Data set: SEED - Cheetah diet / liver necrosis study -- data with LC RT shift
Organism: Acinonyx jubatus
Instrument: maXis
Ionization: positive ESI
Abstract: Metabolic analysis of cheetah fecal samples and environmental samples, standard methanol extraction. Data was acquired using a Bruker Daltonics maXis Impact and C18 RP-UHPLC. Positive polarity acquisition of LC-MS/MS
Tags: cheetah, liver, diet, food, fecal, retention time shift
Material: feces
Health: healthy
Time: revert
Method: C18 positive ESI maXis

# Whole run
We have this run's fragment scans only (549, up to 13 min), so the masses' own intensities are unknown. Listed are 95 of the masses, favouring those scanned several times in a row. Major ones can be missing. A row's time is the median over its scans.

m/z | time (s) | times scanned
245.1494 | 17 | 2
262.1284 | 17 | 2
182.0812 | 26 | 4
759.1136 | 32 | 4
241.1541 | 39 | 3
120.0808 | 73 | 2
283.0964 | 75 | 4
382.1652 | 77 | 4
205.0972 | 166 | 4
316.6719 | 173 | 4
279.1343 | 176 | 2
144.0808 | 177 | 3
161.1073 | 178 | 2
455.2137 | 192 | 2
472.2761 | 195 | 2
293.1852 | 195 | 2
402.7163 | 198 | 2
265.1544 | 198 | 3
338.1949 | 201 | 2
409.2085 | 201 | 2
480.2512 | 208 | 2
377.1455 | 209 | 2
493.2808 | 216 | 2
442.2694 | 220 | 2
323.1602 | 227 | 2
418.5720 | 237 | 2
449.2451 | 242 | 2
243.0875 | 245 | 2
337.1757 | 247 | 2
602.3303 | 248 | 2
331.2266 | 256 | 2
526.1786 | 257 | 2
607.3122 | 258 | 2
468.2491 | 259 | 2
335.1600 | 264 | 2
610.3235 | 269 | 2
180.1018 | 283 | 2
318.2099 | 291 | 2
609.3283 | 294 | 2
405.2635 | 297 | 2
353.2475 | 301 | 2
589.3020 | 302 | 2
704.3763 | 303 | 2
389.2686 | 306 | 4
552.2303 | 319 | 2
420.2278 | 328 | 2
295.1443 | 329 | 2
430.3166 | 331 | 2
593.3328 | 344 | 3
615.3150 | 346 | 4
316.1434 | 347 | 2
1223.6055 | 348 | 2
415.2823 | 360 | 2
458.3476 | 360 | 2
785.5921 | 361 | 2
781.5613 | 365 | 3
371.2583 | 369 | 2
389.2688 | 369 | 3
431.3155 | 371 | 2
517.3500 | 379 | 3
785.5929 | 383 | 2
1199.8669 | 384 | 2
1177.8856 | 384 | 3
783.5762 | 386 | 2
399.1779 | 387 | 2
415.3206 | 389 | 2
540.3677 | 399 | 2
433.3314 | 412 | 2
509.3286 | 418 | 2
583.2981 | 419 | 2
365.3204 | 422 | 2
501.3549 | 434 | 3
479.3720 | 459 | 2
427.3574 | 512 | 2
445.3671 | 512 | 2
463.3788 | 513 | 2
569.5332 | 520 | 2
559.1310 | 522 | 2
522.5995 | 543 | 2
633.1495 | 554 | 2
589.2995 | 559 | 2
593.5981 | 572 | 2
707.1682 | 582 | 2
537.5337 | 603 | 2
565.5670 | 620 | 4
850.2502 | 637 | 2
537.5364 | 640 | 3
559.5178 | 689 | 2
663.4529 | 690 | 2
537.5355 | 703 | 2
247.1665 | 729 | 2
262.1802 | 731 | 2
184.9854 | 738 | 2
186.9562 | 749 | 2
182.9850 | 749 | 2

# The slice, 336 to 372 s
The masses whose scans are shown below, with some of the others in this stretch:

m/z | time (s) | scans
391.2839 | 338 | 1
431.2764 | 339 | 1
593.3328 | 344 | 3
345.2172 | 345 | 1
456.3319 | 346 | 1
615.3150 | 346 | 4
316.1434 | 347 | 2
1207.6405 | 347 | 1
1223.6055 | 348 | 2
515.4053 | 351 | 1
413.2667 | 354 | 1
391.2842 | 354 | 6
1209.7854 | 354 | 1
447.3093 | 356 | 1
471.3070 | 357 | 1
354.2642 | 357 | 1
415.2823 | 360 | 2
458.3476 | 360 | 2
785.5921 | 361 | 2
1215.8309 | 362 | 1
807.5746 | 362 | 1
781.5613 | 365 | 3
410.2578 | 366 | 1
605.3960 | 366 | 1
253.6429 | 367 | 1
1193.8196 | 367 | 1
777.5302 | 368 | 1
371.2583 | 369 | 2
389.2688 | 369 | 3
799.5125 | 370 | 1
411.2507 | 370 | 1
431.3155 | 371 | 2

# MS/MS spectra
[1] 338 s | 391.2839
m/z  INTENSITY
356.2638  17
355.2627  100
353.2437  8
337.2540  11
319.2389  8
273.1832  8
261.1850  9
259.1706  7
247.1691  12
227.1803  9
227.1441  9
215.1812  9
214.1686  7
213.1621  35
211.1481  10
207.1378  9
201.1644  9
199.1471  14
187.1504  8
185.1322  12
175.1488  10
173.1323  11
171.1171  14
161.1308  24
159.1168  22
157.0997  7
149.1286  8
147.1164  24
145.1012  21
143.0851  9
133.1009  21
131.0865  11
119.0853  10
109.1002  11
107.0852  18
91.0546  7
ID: Likely formula C24H38O4 ([M+H]+, ion C24H39O4+). Likely class: Steroids and steroid derivatives.
Annotated peaks: 355.2627: C24H35O2+ (loss of 2 H2O) | 261.1850: C17H25O2+ (loss of C7H14O2) | 247.1691: C16H23O2+ (loss of C8H16O2) | 227.1803: C17H23+ (loss of C7H16O4) | 211.1481: C16H19+ | 207.1378: C13H19O2+ (loss of C11H20O2) | 201.1644: C15H21+ (loss of C9H18O4) | 185.1322: C14H17+ | 175.1488: C13H19+ | 173.1323: C13H17+ | 171.1171: C13H15+ | 159.1168: C12H15+ | 147.1164: C11H15+ | 145.1012: C11H13+ | 143.0851: C11H11+ | 133.1009: C10H13+ | 131.0865: C10H11+ | 119.0853: C9H11+ | 109.1002: C8H13+ | 107.0852: C8H11+ | 91.0546: C7H7+
Chance of each structure: CC(CCC(=O)O)C1CCC2C3CC(=O)C4CC(O)CCC4(C)C3CCC12C as [M+H]+ (0.16) | 3beta,7beta-Dihydroxychol-5-en-24-oic Acid, CC(CCC(=O)O)C1CCC2C3C(O)C=C4CC(O)CCC4(C)C3CCC12C as [M+H]+ (0.06) | Muricholic acid, CC(CCC(=O)O)C1CCC2C3C(O)C(O)C4CC(O)CCC4(C)C3CCC12C as [M+H-H2O]+ (0.04) | 12alpha-hydroxy-3-oxo-5beta-cholan-24-oate, CC(CCC(=O)O)C1CCC2C3CCC4CC(=O)CCC4(C)C3CC(O)C12C as [M+H]+ (0.04) | not listed (0.70)

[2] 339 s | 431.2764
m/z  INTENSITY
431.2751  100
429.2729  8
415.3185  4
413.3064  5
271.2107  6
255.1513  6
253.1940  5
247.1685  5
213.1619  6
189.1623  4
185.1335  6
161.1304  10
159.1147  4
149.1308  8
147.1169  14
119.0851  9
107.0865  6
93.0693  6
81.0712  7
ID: Tentative composition C24H40NaO5+.
Annotated peaks: 247.1685: C16H23O2+ (loss of C8H17NaO3) | 147.1169: C11H15+ | 119.0851: C9H11+ | 107.0865: C8H11+ | 93.0693: C7H9+

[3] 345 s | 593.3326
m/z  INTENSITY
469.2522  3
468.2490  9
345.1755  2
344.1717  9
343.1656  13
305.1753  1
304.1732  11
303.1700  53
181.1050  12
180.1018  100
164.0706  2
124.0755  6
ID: Tentatively Urobilinogen, CCC1=C(C)C(Cc2[nH]c(Cc3[nH]c(CC4NC(=O)C(C)=C4CC)c(C)c3CCC(=O)O)c(CCC(=O)O)c2C)NC1=O (C33H44N4O6, [M+H]+). Likely class: Tetrapyrroles and derivatives.
Annotated peaks: 468.2490: C26H34N3O5+ (loss of C7H11NO) | 343.1656: C19H23N2O4+ | 303.1700: C17H23N2O3+ | 180.1018: C10H14NO2+ | 124.0755: C7H10NO+
Chance of each structure for C33H44N4O6 [M+H]+: Urobilinogen, CCC1=C(C)C(Cc2[nH]c(Cc3[nH]c(CC4NC(=O)C(C)=C4CC)c(C)c3CCC(=O)O)c(CCC(=O)O)c2C)NC1=O (0.69) | CCC1=C(C)C(Cc2[nH]c(Cc3[nH]c(CC4NC(=O)C(CC)=C4C)c(C)c3CCC(=O)O)c(CCC(=O)O)c2C)NC1=O (0.06) | not listed (0.25)

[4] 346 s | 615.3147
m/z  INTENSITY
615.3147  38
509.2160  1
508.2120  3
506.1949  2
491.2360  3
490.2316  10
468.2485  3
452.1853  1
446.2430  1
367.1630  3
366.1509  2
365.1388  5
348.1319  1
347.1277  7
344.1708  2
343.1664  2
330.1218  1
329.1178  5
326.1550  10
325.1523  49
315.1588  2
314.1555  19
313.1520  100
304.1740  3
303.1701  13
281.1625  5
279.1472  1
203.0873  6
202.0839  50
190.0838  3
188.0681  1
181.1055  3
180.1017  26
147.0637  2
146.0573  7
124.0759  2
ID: Appears at about the same time as scan 3, and together they fit one molecule, C33H44N4O6, as [M+H]+ there and [M+Na]+ here. Tentatively Urobilinogen, CCC1=C(C)C(Cc2[nH]c(Cc3[nH]c(CC4NC(=O)C(C)=C4CC)c(C)c3CCC(=O)O)c(CCC(=O)O)c2C)NC1=O (C33H44N4O6, [M+Na]+). Likely class: Tetrapyrroles and derivatives.
Annotated peaks: 615.3147: C33H44N4NaO6+ (precursor) | 490.2316: C26H33N3NaO5+ (loss of C7H11NO) | 365.1388: C22H21O5+ | 347.1277: C22H19O4+ | 329.1178: C22H17O3+ | 325.1523: C17H22N2NaO3+ | 313.1520: C16H22N2NaO3+ | 303.1701: C17H23N2O3+ | 281.1625: C16H22N2NaO+ | 202.0839: C10H13NNaO2+ | 180.1017: C10H14NO2+ | 146.0573: C7H9NNaO+
Chance of each structure for C33H44N4O6 [M+Na]+: Urobilinogen, CCC1=C(C)C(Cc2[nH]c(Cc3[nH]c(CC4NC(=O)C(C)=C4CC)c(C)c3CCC(=O)O)c(CCC(=O)O)c2C)NC1=O (0.55) | CCC1=C(C)C(Cc2[nH]c(Cc3[nH]c(CC4NC(=O)C(CC)=C4C)c(C)c3CCC(=O)O)c(CCC(=O)O)c2C)NC1=O (0.16) | not listed (0.29)

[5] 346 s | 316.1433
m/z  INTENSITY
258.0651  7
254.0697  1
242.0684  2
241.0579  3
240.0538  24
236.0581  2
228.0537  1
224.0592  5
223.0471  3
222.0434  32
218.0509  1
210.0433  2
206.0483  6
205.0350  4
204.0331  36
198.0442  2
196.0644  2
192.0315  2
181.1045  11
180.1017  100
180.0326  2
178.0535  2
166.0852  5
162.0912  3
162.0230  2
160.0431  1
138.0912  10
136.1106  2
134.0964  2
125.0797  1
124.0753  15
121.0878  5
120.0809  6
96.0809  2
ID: Reads as calcium adduct ion (CaC13H26NO5+).

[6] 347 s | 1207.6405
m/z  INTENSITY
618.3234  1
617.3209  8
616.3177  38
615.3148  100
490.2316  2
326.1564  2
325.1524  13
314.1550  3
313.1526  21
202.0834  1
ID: Appears at about the same time as scan 3, and the two masses fit one molecule, C33H44N4O6, as [M+H]+ there and [2M+Na]+ here. That would make the ion C66H88N8NaO12+.

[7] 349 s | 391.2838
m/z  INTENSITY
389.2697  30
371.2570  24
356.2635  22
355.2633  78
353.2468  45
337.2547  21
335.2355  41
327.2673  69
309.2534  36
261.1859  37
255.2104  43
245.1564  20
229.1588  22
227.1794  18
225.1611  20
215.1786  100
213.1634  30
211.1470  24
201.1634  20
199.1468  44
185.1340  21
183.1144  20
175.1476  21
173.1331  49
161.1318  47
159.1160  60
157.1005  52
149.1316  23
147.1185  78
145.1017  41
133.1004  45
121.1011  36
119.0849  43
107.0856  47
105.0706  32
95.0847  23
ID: Likely formula C24H38O4 ([M+H]+, ion C24H39O4+). Likely class: Steroids and steroid derivatives.
Annotated peaks: 355.2633: C24H35O2+ (loss of 2 H2O) | 327.2673: C23H35O+ (loss of CH2O2 + H2O) | 261.1859: C17H25O2+ (loss of C7H14O2) | 255.2104: C19H27+ (loss of C5H12O4) | 229.1588: C16H21O+ (loss of C8H18O3) | 227.1794: C17H23+ (loss of C7H16O4) | 215.1786: C16H23+ (loss of C8H16O4) | 213.1634: C16H21+ (loss of C8H18O4) | 201.1634: C15H21+ (loss of C9H18O4) | 175.1476: C13H19+ | 173.1331: C13H17+ | 161.1318: C12H17+ | 159.1160: C12H15+ | 157.1005: C12H13+ | 149.1316: C11H17+ | 145.1017: C11H13+ | 133.1004: C10H13+ | 121.1011: C9H13+ | 119.0849: C9H11+ | 107.0856: C8H11+ | 105.0706: C8H9+ | 95.0847: C7H11+

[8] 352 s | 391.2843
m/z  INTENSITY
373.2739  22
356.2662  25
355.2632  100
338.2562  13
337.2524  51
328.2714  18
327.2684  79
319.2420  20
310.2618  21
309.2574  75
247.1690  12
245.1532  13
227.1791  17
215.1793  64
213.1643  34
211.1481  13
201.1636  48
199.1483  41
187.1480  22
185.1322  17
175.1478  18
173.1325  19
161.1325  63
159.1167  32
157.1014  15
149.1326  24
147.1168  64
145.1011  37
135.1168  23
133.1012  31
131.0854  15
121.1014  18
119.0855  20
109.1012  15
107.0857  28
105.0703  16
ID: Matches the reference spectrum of 12-Ketolithocholic acid. Formula C24H38O4, ion [M+H]+, structure CC(CCC(=O)O)C1CCC2C3CCC4CC(O)CCC4(C)C3CC(=O)C12C. Belongs to Lipids and lipid-like molecules > Steroids and steroid derivatives.
Annotated peaks: 373.2739: C24H37O3+ (loss of H2O) | 355.2632: C24H35O2+ (loss of 2 H2O) | 337.2524: C24H33O+ (loss of 3 H2O) | 327.2684: C23H35O+ (loss of CH2O2 + H2O) | 319.2420: C24H31+ | 309.2574: C23H33+ | 247.1690: C16H23O2+ (loss of C8H16O2) | 245.1532: C16H21O2+ (loss of C8H18O2) | 227.1791: C17H23+ (loss of C7H16O4) | 215.1793: C16H23+ (loss of C8H16O4) | 213.1643: C16H21+ (loss of C8H18O4) | 211.1481: C16H19+ | 201.1636: C15H21+ (loss of C9H18O4) | 199.1483: C15H19+ (loss of C9H20O4) | 187.1480: C14H19+ | 185.1322: C14H17+ | 175.1478: C13H19+ | 173.1325: C13H17+ | 161.1325: C12H17+ | 159.1167: C12H15+ | 157.1014: C12H13+ | 149.1326: C11H17+ | 147.1168: C11H15+ | 145.1011: C11H13+ | 135.1168: C10H15+ | 133.1012: C10H13+ | 131.0854: C10H11+ | 121.1014: C9H13+ | 119.0855: C9H11+ | 109.1012: C8H13+ | 107.0857: C8H11+ | 105.0703: C8H9+

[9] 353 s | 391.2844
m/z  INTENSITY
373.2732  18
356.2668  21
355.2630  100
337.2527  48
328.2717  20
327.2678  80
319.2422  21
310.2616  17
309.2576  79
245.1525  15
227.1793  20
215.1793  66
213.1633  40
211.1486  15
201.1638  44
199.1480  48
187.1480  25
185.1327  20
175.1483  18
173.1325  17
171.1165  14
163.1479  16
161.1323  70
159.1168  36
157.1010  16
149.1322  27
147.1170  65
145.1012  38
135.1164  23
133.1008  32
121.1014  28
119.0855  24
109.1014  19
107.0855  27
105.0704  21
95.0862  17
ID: Level 2: 12-Ketolithocholic acid | C24H38O4 | [M+H]+ | CC(CCC(=O)O)C1CCC2C3CCC4CC(O)CCC4(C)C3CC(=O)C12C. Belongs to Lipids and lipid-like molecules / Steroids and steroid derivatives.
Annotated peaks: 373.2732: C24H37O3+ (loss of H2O) | 355.2630: C24H35O2+ (loss of 2 H2O) | 337.2527: C24H33O+ (loss of 3 H2O) | 327.2678: C23H35O+ (loss of CH2O2 + H2O) | 319.2422: C24H31+ | 309.2576: C23H33+ | 227.1793: C17H23+ (loss of C7H16O4) | 215.1793: C16H23+ (loss of C8H16O4) | 213.1633: C16H21+ (loss of C8H18O4) | 211.1486: C16H19+ | 201.1638: C15H21+ (loss of C9H18O4) | 199.1480: C15H19+ (loss of C9H20O4) | 187.1480: C14H19+ | 185.1327: C14H17+ | 175.1483: C13H19+ | 173.1325: C13H17+ | 171.1165: C13H15+ | 163.1479: C12H19+ | 161.1323: C12H17+ | 159.1168: C12H15+ | 157.1010: C12H13+ | 149.1322: C11H17+ | 147.1170: C11H15+ | 145.1012: C11H13+ | 135.1164: C10H15+ | 133.1008: C10H13+ | 121.1014: C9H13+ | 119.0855: C9H11+ | 109.1014: C8H13+ | 107.0855: C8H11+ | 105.0704: C8H9+ | 95.0862: C7H11+

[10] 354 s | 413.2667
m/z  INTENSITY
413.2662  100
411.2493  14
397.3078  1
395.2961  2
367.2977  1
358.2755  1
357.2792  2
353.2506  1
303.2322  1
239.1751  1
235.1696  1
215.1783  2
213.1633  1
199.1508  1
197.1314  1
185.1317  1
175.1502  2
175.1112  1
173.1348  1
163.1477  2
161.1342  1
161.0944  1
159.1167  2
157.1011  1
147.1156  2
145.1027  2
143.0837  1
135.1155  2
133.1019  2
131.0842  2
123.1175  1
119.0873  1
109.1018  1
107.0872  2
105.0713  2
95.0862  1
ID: Elutes with scan 8, and the two masses fit one molecule, C24H38O4, as [M+H]+ there and [M+Na]+ here. The ion is then C24H38NaO4+.

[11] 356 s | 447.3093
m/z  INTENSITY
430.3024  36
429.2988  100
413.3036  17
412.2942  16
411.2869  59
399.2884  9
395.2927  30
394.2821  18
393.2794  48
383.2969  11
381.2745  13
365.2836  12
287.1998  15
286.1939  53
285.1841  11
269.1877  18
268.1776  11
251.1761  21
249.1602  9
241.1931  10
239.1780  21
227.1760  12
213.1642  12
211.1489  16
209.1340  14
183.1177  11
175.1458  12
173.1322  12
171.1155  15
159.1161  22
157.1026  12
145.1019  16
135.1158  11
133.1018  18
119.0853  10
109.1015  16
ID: The ion is C27H43O5+.

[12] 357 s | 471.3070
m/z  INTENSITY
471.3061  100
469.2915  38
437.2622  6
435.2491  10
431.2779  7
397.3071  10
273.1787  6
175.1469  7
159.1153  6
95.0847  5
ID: Losses from the precursor: C2H2O3 to 397.3071. Candidate ion formulas, none certain: C22H48O8P+, score 0.09. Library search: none.

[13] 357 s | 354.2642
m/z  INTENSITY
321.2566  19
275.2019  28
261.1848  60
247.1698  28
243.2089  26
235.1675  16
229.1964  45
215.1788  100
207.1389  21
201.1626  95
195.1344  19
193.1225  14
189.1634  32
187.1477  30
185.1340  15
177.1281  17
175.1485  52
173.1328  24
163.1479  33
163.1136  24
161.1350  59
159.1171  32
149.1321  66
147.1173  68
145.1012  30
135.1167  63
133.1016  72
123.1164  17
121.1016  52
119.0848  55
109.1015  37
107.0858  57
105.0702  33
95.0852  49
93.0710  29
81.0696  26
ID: The ion is C20H36NO4+.
Annotated peaks: 261.1848: C17H25O2+ | 207.1389: C13H19O2+ (loss of C7H17NO2) | 193.1225: C12H17O2+ (loss of C8H19NO2) | 189.1634: C14H21+ (loss of C6H15NO4) | 187.1477: C14H19+ | 177.1281: C12H17O+ (loss of C8H19NO3) | 175.1485: C13H19+ (loss of C7H17NO4) | 173.1328: C13H17+ | 163.1479: C12H19+ (loss of C8H17NO4) | 159.1171: C12H15+ | 149.1321: C11H17+ | 147.1173: C11H15+ | 145.1012: C11H13+ | 135.1167: C10H15+ | 133.1016: C10H13+ | 123.1164: C9H15+ | 121.1016: C9H13+ | 119.0848: C9H11+ | 109.1015: C8H13+ | 107.0858: C8H11+ | 105.0702: C8H9+ | 95.0852: C7H11+ | 81.0696: C6H9+

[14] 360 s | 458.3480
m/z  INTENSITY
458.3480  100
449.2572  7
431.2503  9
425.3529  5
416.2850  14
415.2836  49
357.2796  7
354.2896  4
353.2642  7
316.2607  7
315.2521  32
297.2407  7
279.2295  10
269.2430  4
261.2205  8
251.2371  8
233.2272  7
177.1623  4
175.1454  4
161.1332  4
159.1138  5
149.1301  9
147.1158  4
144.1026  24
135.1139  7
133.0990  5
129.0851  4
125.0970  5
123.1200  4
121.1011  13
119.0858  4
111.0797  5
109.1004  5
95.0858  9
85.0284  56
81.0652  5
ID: CAR 18:1;O2, C25H47NO6, [M+H]+; acylcarnitine by its class-specific fragments.
Annotated peaks: 458.3480: C25H48NO6+ (precursor) | 357.2796: C24H37O2+ | 315.2521: C18H35O4+ (loss of C7H13NO2) | 251.2371: C17H31O+ | 233.2272: C17H29+ | 161.1332: C12H17+ | 144.1026: C7H14NO2+ | 125.0970: C8H13O+ | 121.1011: C9H13+ | 119.0858: C9H11+ | 111.0797: C7H11O+ | 109.1004: C8H13+ | 95.0858: C7H11+ | 85.0284: C4H5O2+

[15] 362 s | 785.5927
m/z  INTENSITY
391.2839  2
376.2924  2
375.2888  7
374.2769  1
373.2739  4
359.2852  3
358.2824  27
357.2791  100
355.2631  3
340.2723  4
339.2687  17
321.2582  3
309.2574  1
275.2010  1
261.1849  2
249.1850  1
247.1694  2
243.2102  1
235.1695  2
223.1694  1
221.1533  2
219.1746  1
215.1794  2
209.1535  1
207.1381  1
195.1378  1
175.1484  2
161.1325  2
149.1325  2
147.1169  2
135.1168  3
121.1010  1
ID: The ion is C48H81O8+. Likely class: Steroids and steroid derivatives.
Annotated peaks: 375.2888: C24H39O3+ | 373.2739: C24H37O3+ | 357.2791: C24H37O2+ | 339.2687: C24H35O+

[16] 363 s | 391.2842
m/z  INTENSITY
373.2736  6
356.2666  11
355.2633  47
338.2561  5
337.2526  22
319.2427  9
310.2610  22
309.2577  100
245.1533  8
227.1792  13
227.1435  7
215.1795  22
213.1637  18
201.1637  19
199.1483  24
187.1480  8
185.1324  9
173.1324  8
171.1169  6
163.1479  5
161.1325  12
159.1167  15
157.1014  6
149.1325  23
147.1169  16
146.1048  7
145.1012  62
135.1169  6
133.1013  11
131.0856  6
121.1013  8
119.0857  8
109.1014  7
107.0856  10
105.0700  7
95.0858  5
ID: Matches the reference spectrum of 12-Ketolithocholic acid. Formula C24H38O4, ion [M+H]+, structure CC(CCC(=O)O)C1CCC2C3CCC4CC(O)CCC4(C)C3CC(=O)C12C. (Steroids and steroid derivatives).
Annotated peaks: 373.2736: C24H37O3+ (loss of H2O) | 355.2633: C24H35O2+ (loss of 2 H2O) | 337.2526: C24H33O+ (loss of 3 H2O) | 319.2427: C24H31+ | 309.2577: C23H33+ | 245.1533: C16H21O2+ (loss of C8H18O2) | 227.1792: C17H23+ (loss of C7H16O4) | 215.1795: C16H23+ (loss of C8H16O4) | 213.1637: C16H21+ (loss of C8H18O4) | 201.1637: C15H21+ (loss of C9H18O4) | 199.1483: C15H19+ (loss of C9H20O4) | 187.1480: C14H19+ | 185.1324: C14H17+ | 173.1324: C13H17+ | 171.1169: C13H15+ | 163.1479: C12H19+ | 161.1325: C12H17+ | 159.1167: C12H15+ | 157.1014: C12H13+ | 149.1325: C11H17+ | 147.1169: C11H15+ | 145.1012: C11H13+ | 135.1169: C10H15+ | 133.1013: C10H13+ | 131.0856: C10H11+ | 121.1013: C9H13+ | 119.0857: C9H11+ | 109.1014: C8H13+ | 107.0856: C8H11+ | 105.0700: C8H9+ | 95.0858: C7H11+

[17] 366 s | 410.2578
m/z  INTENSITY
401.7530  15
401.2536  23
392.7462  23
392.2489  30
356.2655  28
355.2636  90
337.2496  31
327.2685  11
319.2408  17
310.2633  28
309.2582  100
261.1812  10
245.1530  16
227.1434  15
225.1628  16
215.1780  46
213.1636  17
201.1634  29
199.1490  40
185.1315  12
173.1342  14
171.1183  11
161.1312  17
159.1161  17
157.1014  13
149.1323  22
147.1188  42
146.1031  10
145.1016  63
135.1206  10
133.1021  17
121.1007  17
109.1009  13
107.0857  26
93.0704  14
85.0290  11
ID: Low-mass fragments fit 157.1014 C12H13+, 149.1323 C11H17+, 145.1016 C11H13+, 121.1007 C9H13+, 109.1009 C8H13+, 107.0857 C8H11+, 93.0704 C7H9+. Formula: undetermined. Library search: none.

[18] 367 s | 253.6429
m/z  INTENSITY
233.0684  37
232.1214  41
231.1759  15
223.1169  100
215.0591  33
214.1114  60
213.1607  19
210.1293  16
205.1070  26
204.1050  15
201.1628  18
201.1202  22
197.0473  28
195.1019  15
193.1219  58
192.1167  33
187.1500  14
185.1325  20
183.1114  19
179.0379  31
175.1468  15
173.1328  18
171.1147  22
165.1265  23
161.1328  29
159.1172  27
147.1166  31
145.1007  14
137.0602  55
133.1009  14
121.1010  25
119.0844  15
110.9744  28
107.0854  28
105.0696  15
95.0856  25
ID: Formula: undetermined. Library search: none.

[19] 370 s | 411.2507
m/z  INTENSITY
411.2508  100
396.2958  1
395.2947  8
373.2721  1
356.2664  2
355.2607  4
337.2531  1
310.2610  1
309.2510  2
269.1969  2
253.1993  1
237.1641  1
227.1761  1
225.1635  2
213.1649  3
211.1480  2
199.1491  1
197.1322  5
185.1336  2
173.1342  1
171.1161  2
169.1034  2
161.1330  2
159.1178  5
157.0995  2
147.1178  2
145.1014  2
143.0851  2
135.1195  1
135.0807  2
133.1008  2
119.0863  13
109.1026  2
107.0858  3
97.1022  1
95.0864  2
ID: Likely formula C24H36O4 ([M+Na]+, ion C24H36NaO4+). Likely class: Steroids and steroid derivatives.
Annotated peaks: 411.2508: C24H36NaO4+ (precursor) | 355.2607: C22H36NaO2+ (loss of C2O2) | 337.2531: C24H33O+ | 237.1641: C18H21+ | 225.1635: C17H21+ (loss of C7H15NaO4) | 211.1480: C16H19+ | 199.1491: C15H19+ | 197.1322: C15H17+ | 171.1161: C13H15+ | 161.1330: C12H17+ | 159.1178: C12H15+ | 147.1178: C11H15+ | 145.1014: C11H13+ | 143.0851: C11H11+ | 135.0807: C9H11O+ | 133.1008: C10H13+ | 119.0863: C9H11+ | 107.0858: C8H11+ | 95.0864: C7H11+
Chance of each structure for C24H36O4 [M+Na]+: 3,12-Diketocholanic acid, CC(CCC(=O)O)C1CCC2C3CCC4CC(=O)CCC4(C)C3CC(=O)C12C (0.39) | 7alpha-hydroxy-3-oxochol-4-en-24-oate, CC(CCC(=O)O)C1CCC2C3C(O)CC4=CC(=O)CCC4(C)C3CCC12C (0.16) | 3,6-Diketocholanic acid, CC(CCC(=O)O)C1CCC2C3CC(=O)C4CC(=O)CCC4(C)C3CCC12C (0.08) | CC(CCC(=O)O)C1CC(=O)C2=C3CCC4CC(O)CCC4(C)C3CCC21C (0.05) | not listed (0.32)

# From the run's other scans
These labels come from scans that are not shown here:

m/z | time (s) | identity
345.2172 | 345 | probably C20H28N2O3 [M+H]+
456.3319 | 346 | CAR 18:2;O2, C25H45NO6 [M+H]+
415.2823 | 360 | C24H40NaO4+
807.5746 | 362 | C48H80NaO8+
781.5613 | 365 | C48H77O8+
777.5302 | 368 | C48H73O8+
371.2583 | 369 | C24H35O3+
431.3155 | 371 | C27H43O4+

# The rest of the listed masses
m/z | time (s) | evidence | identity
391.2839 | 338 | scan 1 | probably C24H38O4 [M+H]+
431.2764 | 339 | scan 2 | tentatively C24H40NaO5+
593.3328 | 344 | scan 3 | tentatively Urobilinogen, C33H44N4O6 [M+H]+
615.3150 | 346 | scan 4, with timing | probably [M+Na]+ of the molecule that gives 593.3328 (tentatively Urobilinogen)
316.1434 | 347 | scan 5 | probably a calcium adduct ion
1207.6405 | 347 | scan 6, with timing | probably [2M+Na]+ of the molecule that gives 593.3328 (tentatively Urobilinogen)
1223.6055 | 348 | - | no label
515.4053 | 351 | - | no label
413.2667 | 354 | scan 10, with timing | probably [M+Na]+ of the molecule that gives 391.2842 (putatively 12-Ketolithocholic acid)
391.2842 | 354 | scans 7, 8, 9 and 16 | putatively 12-Ketolithocholic acid, C24H38O4 [M+H]+
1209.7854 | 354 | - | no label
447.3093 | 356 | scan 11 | probably C27H43O5+
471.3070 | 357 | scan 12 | no label
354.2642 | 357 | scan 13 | C20H36NO4+
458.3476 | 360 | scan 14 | CAR 18:1;O2, C25H47NO6 [M+H]+
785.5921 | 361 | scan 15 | C48H81O8+
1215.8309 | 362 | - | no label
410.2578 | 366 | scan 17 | no label
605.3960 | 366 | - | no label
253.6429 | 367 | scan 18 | no label
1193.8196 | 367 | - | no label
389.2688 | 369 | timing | probably [M+H]+ of the molecule that gives 411.2507 (C24H36O4)
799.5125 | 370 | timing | probably [2M+Na]+ of the molecule that gives 411.2507 (C24H36O4)
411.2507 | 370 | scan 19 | probably C24H36O4 [M+Na]+

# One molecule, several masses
- At 344 s, 3 masses probably come from one molecule, tentatively Urobilinogen (C33H44N4O6): 593.3328 [M+H]+, 615.3150 [M+Na]+ and 1207.6405 [2M+Na]+.
- At 354 s, 2 masses probably come from one molecule, putatively 12-Ketolithocholic acid (C24H38O4): 391.2842 [M+H]+ and 413.2667 [M+Na]+.
- At 370 s, 3 masses probably come from one molecule, C24H36O4: 411.2507 [M+Na]+, 389.2688 [M+H]+ and 799.5125 [2M+Na]+.